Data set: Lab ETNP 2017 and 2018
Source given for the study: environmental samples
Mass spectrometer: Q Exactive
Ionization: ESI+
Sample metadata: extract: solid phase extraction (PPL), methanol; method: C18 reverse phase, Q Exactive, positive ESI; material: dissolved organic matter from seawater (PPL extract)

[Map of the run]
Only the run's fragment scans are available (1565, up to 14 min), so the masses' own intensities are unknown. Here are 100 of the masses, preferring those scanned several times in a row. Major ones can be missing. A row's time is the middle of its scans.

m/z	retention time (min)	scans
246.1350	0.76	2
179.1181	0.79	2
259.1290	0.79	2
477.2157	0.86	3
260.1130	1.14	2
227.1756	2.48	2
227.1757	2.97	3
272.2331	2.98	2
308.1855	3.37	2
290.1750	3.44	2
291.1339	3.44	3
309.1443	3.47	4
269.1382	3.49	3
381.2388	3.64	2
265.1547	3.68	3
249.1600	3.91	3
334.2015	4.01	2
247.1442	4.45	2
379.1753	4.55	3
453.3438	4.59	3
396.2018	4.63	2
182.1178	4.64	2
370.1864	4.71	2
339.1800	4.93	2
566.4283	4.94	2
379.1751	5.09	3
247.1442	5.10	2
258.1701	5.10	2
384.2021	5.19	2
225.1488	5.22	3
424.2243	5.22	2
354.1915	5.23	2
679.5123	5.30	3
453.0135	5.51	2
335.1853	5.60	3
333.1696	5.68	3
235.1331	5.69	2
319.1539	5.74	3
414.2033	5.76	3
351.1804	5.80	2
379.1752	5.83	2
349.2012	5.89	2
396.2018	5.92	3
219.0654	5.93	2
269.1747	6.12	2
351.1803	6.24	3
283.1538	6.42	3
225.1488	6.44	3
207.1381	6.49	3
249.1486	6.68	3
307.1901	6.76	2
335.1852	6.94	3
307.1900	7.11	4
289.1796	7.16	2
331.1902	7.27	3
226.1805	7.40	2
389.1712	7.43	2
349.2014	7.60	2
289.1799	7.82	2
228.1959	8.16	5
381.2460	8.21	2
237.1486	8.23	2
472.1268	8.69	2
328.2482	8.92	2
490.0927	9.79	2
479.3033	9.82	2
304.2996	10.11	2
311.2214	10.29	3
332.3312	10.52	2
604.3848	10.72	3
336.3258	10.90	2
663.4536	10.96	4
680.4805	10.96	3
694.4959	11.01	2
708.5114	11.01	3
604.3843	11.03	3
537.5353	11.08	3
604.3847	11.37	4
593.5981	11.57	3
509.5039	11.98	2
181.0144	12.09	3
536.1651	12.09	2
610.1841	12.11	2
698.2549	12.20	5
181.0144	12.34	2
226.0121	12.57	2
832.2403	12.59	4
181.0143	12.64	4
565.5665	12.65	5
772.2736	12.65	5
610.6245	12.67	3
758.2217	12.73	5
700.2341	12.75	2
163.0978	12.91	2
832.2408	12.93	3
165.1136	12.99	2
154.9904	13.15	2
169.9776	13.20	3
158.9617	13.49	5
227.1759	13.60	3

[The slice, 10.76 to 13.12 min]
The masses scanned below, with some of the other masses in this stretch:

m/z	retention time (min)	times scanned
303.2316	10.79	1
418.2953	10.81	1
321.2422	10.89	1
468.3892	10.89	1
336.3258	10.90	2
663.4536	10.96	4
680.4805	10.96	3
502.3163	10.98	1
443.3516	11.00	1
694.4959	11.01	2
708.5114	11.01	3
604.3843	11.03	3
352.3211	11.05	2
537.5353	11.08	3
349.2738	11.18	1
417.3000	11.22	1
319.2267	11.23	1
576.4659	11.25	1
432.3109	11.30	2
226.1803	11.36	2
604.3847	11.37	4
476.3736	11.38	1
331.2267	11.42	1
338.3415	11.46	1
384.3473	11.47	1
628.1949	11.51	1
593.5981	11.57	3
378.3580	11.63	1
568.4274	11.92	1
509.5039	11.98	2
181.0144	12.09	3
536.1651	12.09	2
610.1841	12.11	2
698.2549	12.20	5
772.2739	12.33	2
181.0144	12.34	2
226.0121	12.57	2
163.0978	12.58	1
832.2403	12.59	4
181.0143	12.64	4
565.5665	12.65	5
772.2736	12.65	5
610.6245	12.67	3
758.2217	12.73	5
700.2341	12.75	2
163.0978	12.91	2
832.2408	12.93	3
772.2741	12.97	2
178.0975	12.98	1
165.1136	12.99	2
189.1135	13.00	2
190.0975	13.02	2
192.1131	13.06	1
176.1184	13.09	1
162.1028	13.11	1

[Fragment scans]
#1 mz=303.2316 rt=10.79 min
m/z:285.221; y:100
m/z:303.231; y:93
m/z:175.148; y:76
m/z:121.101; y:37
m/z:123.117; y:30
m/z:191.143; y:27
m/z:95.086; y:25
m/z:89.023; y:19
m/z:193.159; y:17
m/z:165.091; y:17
Ion formula C20H31O2+; adduct and structure open. (p = 1.00).
Peaks: 303.231 = C20H31O2+ (precursor); 285.221 = C20H29O+ (H2O lost); 193.159 = C13H21O+ (C7H10O lost); 191.143 = C13H19O+ (C7H12O lost); 175.148 = C13H19+ (C7H12O2 lost); 165.091 = C10H13O2+ (C10H18 lost); 123.117 = C9H15+ (C11H16O2 lost); 121.101 = C9H13+ (C11H18O2 lost); 95.086 = C7H11+

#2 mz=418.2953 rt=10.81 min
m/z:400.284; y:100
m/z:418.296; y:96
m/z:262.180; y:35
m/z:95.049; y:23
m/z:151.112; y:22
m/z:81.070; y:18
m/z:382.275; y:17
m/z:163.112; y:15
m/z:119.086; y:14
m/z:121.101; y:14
Ion formula C25H40NO4+; adduct and structure open. (p = 1.00).
Peaks: 418.296 = C25H40NO4+ (precursor); 400.284 = C25H38NO3+ (H2O lost); 382.275 = C25H36NO2+ (2 H2O lost); 262.180 = C16H24NO2+ (C9H16O2 lost); 163.112 = C11H15O+; 151.112 = C10H15O+; 121.101 = C9H13+; 119.086 = C9H11+; 95.049 = C6H7O+; 81.070 = C6H9+

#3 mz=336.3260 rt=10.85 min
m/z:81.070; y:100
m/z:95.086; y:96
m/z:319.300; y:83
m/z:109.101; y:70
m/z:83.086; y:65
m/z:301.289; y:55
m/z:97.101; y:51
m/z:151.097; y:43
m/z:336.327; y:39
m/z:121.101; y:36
Likely formula C22H41NO ([M+H]+, ion C22H42NO+). (p = 0.95).
Peaks: 336.327 = C22H42NO+ (precursor); 319.300 = C22H39O+ (NH3 lost); 301.289 = C22H37+ (H2O + NH3 lost); 121.101 = C9H13+; 109.101 = C8H13+; 97.101 = C7H13+; 95.086 = C7H11+; 83.086 = C6H11+; 81.070 = C6H9+

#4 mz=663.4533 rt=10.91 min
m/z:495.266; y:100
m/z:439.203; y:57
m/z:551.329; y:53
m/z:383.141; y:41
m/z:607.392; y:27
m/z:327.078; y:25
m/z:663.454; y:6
Tris(2,4-di-tert-butylphenyl)phosphate, C42H63O4P, [M+H]+, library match (level 2). SMILES CC(C)(C)c1ccc(OP(=O)(Oc2ccc(C(C)(C)C)cc2C(C)(C)C)Oc2ccc(C(C)(C)C)cc2C(C)(C)C)c(C(C)(C)C)c1.
Peaks: 663.454 = C42H64O4P+ (precursor); 607.392 = C38H56O4P+ (C4H8 lost); 551.329 = C34H48O4P+ (C8H16 lost); 495.266 = C30H40O4P+ (C12H24 lost); 439.203 = C26H32O4P+; 383.141 = C22H24O4P+

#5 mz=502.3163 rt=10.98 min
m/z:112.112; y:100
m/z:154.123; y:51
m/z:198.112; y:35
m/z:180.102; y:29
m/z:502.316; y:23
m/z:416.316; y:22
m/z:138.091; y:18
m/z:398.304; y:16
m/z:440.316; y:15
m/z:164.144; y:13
Ion formula C29H44NO6+; adduct and structure open. (p = 0.97).
Peaks: 502.316 = C29H44NO6+ (precursor); 440.316 = C28H42NO3+ (CH2O3 lost); 416.316 = C26H42NO3+ (C3H2O3 lost); 198.112 = C10H16NO3+; 180.102 = C10H14NO2+; 164.144 = C11H18N+; 154.123 = C9H16NO+; 138.091 = C8H12NO+; 112.112 = C7H14N+

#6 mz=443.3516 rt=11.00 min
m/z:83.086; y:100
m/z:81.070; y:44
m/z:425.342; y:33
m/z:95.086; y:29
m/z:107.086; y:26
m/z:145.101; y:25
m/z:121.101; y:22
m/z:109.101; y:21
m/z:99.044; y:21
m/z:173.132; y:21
Ion formula C29H47O3+; adduct and structure open. (p = 0.99).
Peaks: 425.342 = C29H45O2+ (H2O lost); 173.132 = C13H17+; 145.101 = C11H13+; 121.101 = C9H13+; 109.101 = C8H13+; 107.086 = C8H11+; 99.044 = C5H7O2+; 95.086 = C7H11+; 83.086 = C6H11+; 81.070 = C6H9+
Chance of each structure for C29H46O3 [M+H]+: 7-dehydroporiferasterol peroxide, CCC(C=CC(C)C1CCC2C1(C)CCC1C23C=CC2(CC(O)CCC12C)OO3)C(C)C: 0.10; not listed: 0.90

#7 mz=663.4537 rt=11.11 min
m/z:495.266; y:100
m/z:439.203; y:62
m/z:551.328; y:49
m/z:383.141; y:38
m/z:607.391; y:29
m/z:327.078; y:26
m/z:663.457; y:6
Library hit: Tris(2,4-di-tert-butylphenyl)phosphate; C42H63O4P; [M+H]+; CC(C)(C)c1ccc(OP(=O)(Oc2ccc(C(C)(C)C)cc2C(C)(C)C)Oc2ccc(C(C)(C)C)cc2C(C)(C)C)c(C(C)(C)C)c1.
Peaks: 663.457 = C42H64O4P+ (precursor); 607.391 = C38H56O4P+ (C4H8 lost); 551.328 = C34H48O4P+ (C8H16 lost); 495.266 = C30H40O4P+ (C12H24 lost); 439.203 = C26H32O4P+; 383.141 = C22H24O4P+

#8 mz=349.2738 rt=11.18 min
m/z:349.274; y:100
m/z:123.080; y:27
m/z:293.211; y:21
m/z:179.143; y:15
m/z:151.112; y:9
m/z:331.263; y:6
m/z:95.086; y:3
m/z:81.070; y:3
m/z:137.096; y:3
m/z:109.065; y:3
Likely formula C22H36O3 ([M+H]+, ion C22H37O3+). (p = 0.81).
Peaks: 349.274 = C22H37O3+ (precursor); 331.263 = C22H35O2+ (H2O lost); 293.211 = C18H29O3+ (C4H8 lost); 179.143 = C12H19O+ (C10H18O2 lost); 151.112 = C10H15O+ (C12H22O2 lost); 137.096 = C9H13O+; 123.080 = C8H11O+; 109.065 = C7H9O+; 95.086 = C7H11+; 81.070 = C6H9+

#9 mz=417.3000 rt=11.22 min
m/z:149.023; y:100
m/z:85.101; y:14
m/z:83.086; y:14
Likely formula C26H40O4 ([M+H]+, ion C26H41O4+). (p = 0.78).
Peaks: 149.023 = C8H5O3+; 85.101 = C6H13+; 83.086 = C6H11+
Chance of each structure for C26H40O4 [M+H]+: CCCCCC=CCCOC(=O)c1ccccc1C(=O)OCCCCCCCCC (in silico): 0.13; not listed: 0.87

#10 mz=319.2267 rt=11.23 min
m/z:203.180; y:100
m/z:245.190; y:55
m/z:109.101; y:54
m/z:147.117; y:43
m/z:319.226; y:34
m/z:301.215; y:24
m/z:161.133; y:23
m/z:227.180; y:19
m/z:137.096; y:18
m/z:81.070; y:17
Ion formula C20H31O3+; adduct and structure open. (p = 0.99).
Peaks: 319.226 = C20H31O3+ (precursor); 245.190 = C17H25O+ (C3H6O2 lost); 227.180 = C17H23+ (C3H8O3 lost); 203.180 = C15H23+ (C5H8O3 lost); 161.133 = C12H17+ (C8H14O3 lost); 147.117 = C11H15+ (C9H16O3 lost); 137.096 = C9H13O+ (C11H18O2 lost); 109.101 = C8H13+; 81.070 = C6H9+

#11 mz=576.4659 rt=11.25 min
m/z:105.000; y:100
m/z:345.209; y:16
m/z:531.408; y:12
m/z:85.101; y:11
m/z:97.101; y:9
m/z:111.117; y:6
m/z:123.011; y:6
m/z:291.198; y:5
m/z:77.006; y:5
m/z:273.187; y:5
Likely formula C32H62O5S ([M+NH4]+, ion C32H66NO5S+). (p = 0.95).
Peaks: 531.408 = C30H59O5S+ (C2H7N lost); 123.011 = C3H7O3S+; 111.117 = C8H15+; 105.000 = C3H5O2S+; 97.101 = C7H13+; 85.101 = C6H13+; 77.006 = C2H5OS+

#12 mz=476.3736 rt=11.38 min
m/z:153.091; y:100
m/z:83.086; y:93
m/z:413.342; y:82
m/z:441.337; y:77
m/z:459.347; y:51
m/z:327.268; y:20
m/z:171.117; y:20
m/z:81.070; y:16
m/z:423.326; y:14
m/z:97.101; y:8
Ion formula C29H50NO4+; adduct and structure open. (p = 1.00).
Peaks: 459.347 = C29H47O4+ (NH3 lost); 441.337 = C29H45O3+ (H2O + NH3 lost); 423.326 = C29H43O2+ (2 H2O + NH3 lost); 413.342 = C28H45O2+ (CH5NO2 lost); 327.268 = C23H35O+ (C6H15NO3 lost); 171.117 = C13H15+; 153.091 = C9H13O2+; 97.101 = C7H13+; 83.086 = C6H11+; 81.070 = C6H9+

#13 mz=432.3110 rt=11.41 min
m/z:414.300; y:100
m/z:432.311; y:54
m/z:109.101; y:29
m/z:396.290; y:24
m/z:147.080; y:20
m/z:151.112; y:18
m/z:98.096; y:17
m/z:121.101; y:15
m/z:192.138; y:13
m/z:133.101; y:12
Ion formula C26H42NO4+; adduct and structure open. (p = 1.00).
Peaks: 432.311 = C26H42NO4+ (precursor); 414.300 = C26H40NO3+ (H2O lost); 396.290 = C26H38NO2+ (2 H2O lost); 192.138 = C12H18NO+; 151.112 = C10H15O+; 147.080 = C10H11O+; 133.101 = C10H13+; 121.101 = C9H13+; 109.101 = C8H13+; 98.096 = C6H12N+

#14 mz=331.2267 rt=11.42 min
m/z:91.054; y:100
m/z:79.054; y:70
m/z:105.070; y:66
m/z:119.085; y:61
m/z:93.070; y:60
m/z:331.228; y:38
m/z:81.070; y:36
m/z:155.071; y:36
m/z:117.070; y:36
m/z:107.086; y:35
Level 3: related to *OCC1CO1 with * = one 20:4 acyl chain, with -C2H6 (-30.0470 Da). Formula C21H30O3, [M+H]+. The link is tentative.
Peaks: 331.228 = C21H31O3+ (precursor); 119.085 = C9H11+; 117.070 = C9H9+; 107.086 = C8H11+; 105.070 = C8H9+; 93.070 = C7H9+; 91.054 = C7H7+; 81.070 = C6H9+; 79.054 = C6H7+

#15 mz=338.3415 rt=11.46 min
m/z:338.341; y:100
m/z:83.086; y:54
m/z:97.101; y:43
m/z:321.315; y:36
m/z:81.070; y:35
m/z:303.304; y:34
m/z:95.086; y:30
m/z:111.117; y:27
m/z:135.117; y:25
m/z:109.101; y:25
Ion formula C22H44NO+; adduct and structure open. (p = 1.00). Class: Fatty Acyls.
Peaks: 338.341 = C22H44NO+ (precursor); 321.315 = C22H41O+ (NH3 lost); 303.304 = C22H39+ (H2O + NH3 lost); 135.117 = C10H15+; 111.117 = C8H15+; 109.101 = C8H13+; 97.101 = C7H13+; 95.086 = C7H11+; 83.086 = C6H11+; 81.070 = C6H9+

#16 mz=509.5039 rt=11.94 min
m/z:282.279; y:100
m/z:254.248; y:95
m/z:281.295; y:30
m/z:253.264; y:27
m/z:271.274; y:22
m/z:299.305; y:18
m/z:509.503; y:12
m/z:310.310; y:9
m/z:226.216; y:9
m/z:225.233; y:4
Likely formula C32H64N2O2 ([M+H]+, ion C32H65N2O2+). (p = 0.94).
Peaks: 509.503 = C32H65N2O2+ (precursor); 310.310 = C20H40NO+ (C12H25NO lost); 299.305 = C18H39N2O+; 282.279 = C18H36NO+; 281.295 = C18H37N2+; 271.274 = C16H35N2O+; 254.248 = C16H32NO+; 253.264 = C16H33N2+; 226.216 = C14H28NO+
Chance of each structure for C32H64N2O2 [M+H]+: N-[2-(tetradecanoylamino)ethyl]hexadecanamide, CCCCCCCCCCCCCCCC(=O)NCCNC(=O)CCCCCCCCCCCCC: 0.50; not listed: 0.50

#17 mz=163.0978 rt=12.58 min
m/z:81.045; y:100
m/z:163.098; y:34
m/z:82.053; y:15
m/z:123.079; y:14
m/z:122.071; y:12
Ion formula C8H11N4+; adduct and structure open. (p = 1.00).
Peaks: 163.098 = C8H11N4+ (precursor); 123.079 = C6H9N3+•; 122.071 = C6H8N3+ (C2H3N lost); 81.045 = C4H5N2+ (C4H6N2 lost)

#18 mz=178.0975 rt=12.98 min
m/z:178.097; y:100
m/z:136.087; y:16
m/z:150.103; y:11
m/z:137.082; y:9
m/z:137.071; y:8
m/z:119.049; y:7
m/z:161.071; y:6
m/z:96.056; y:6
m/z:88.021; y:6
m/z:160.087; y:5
Ion formula C9H12N3O+; adduct and structure open. (p = 0.99).
Peaks: 178.097 = C9H12N3O+ (precursor); 161.071 = C9H9N2O+ (NH3 lost); 160.087 = C9H10N3+ (H2O lost); 150.103 = C8H12N3+ (CO lost); 137.071 = C7H9N2O+ (C2H3N lost); 136.087 = C7H10N3+ (C2H2O lost); 119.049 = C8H7O+ (CH5N3 lost); 96.056 = C4H6N3+ (C5H6O lost)

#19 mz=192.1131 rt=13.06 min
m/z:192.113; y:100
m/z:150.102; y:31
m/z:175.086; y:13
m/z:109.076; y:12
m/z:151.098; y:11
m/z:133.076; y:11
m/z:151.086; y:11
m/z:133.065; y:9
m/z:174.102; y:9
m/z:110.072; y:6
Tentative composition C10H14N3O+. (p = 0.78).
Peaks: 192.113 = C10H14N3O+ (precursor); 175.086 = C10H11N2O+ (NH3 lost); 174.102 = C10H12N3+ (H2O lost); 151.086 = C8H11N2O+ (C2H3N lost); 150.102 = C8H12N3+ (C2H2O lost); 133.076 = C8H9N2+ (C2H5NO lost); 133.065 = C9H9O+ (CH5N3 lost); 110.072 = C5H8N3+ (C5H6O lost); 109.076 = C6H9N2+ (C4H5NO lost)

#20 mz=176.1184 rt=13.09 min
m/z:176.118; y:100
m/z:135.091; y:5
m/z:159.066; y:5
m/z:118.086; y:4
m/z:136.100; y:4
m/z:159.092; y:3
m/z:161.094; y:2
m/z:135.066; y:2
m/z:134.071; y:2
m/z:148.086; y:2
Ion formula C10H14N3+; adduct and structure open. (p = 0.95).
Peaks: 176.118 = C10H14N3+ (precursor); 161.094 = C9H11N3+•; 159.092 = C10H11N2+ (NH3 lost); 148.086 = C8H10N3+ (C2H4 lost); 136.100 = C8H12N2+•; 135.091 = C8H11N2+ (C2H3N lost); 134.071 = C7H8N3+ (C3H6 lost)

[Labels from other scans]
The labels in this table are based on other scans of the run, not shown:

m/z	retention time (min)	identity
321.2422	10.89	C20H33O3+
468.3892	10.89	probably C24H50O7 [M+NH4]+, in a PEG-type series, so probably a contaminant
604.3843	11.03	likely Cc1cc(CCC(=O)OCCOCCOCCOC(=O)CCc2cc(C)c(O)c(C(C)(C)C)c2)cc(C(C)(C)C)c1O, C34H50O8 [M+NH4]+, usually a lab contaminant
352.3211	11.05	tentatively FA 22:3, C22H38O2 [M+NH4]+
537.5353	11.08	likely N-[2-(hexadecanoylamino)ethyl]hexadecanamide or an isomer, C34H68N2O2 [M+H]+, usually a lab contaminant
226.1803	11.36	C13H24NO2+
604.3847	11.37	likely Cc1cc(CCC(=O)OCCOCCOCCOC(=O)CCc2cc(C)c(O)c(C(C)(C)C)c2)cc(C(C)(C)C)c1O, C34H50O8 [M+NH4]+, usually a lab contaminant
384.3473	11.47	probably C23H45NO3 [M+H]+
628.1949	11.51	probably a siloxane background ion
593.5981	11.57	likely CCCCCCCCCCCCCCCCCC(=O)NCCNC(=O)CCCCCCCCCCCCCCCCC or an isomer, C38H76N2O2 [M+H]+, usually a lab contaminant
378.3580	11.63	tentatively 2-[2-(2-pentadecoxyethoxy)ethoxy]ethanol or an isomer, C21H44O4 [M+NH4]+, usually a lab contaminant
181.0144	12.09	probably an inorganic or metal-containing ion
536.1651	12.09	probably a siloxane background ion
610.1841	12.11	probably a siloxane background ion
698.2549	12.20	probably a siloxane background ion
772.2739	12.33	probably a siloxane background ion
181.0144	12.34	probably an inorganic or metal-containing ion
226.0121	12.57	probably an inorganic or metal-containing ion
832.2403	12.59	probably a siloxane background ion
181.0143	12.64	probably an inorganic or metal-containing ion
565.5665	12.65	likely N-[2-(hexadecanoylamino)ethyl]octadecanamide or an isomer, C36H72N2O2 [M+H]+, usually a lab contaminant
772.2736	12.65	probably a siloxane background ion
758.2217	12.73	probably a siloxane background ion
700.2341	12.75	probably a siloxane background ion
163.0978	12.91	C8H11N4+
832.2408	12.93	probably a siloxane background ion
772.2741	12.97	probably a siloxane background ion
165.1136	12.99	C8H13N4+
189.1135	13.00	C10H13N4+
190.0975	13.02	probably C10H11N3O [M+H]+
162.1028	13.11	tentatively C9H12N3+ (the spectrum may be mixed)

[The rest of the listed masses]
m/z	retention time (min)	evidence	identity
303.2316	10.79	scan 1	C20H31O2+
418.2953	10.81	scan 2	C25H40NO4+
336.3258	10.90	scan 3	probably C22H41NO [M+H]+
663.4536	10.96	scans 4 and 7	putatively Tris(2,4-di-tert-butylphenyl)phosphate, C42H63O4P [M+H]+, usually a lab contaminant
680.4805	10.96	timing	probably [M+NH4]+ of the molecule that gives 663.4536 (putatively Tris(2,4-di-tert-butylphenyl)phosphate), usually a lab contaminant
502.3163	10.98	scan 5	C29H44NO6+
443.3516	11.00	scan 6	C29H47O3+
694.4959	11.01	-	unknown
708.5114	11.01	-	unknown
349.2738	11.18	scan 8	probably C22H36O3 [M+H]+
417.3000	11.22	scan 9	probably C26H40O4 [M+H]+
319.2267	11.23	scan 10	C20H31O3+
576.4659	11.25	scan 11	probably C32H62O5S [M+NH4]+
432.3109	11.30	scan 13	C26H42NO4+
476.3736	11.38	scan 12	C29H50NO4+
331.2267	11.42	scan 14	probably C21H30O3 [M+H]+
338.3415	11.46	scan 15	C22H44NO+
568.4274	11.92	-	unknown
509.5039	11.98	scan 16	probably C32H64N2O2 [M+H]+
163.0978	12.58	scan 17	C8H11N4+
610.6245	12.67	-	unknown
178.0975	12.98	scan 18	C9H12N3O+
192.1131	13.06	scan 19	tentatively C10H14N3O+
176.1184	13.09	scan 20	C10H14N3+

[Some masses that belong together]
- At 10.96 min, 2 masses probably come from one molecule, putatively Tris(2,4-di-tert-butylphenyl)phosphate (C42H63O4P), usually a lab contaminant: 663.4536 [M+H]+ and 680.4805 [M+NH4]+.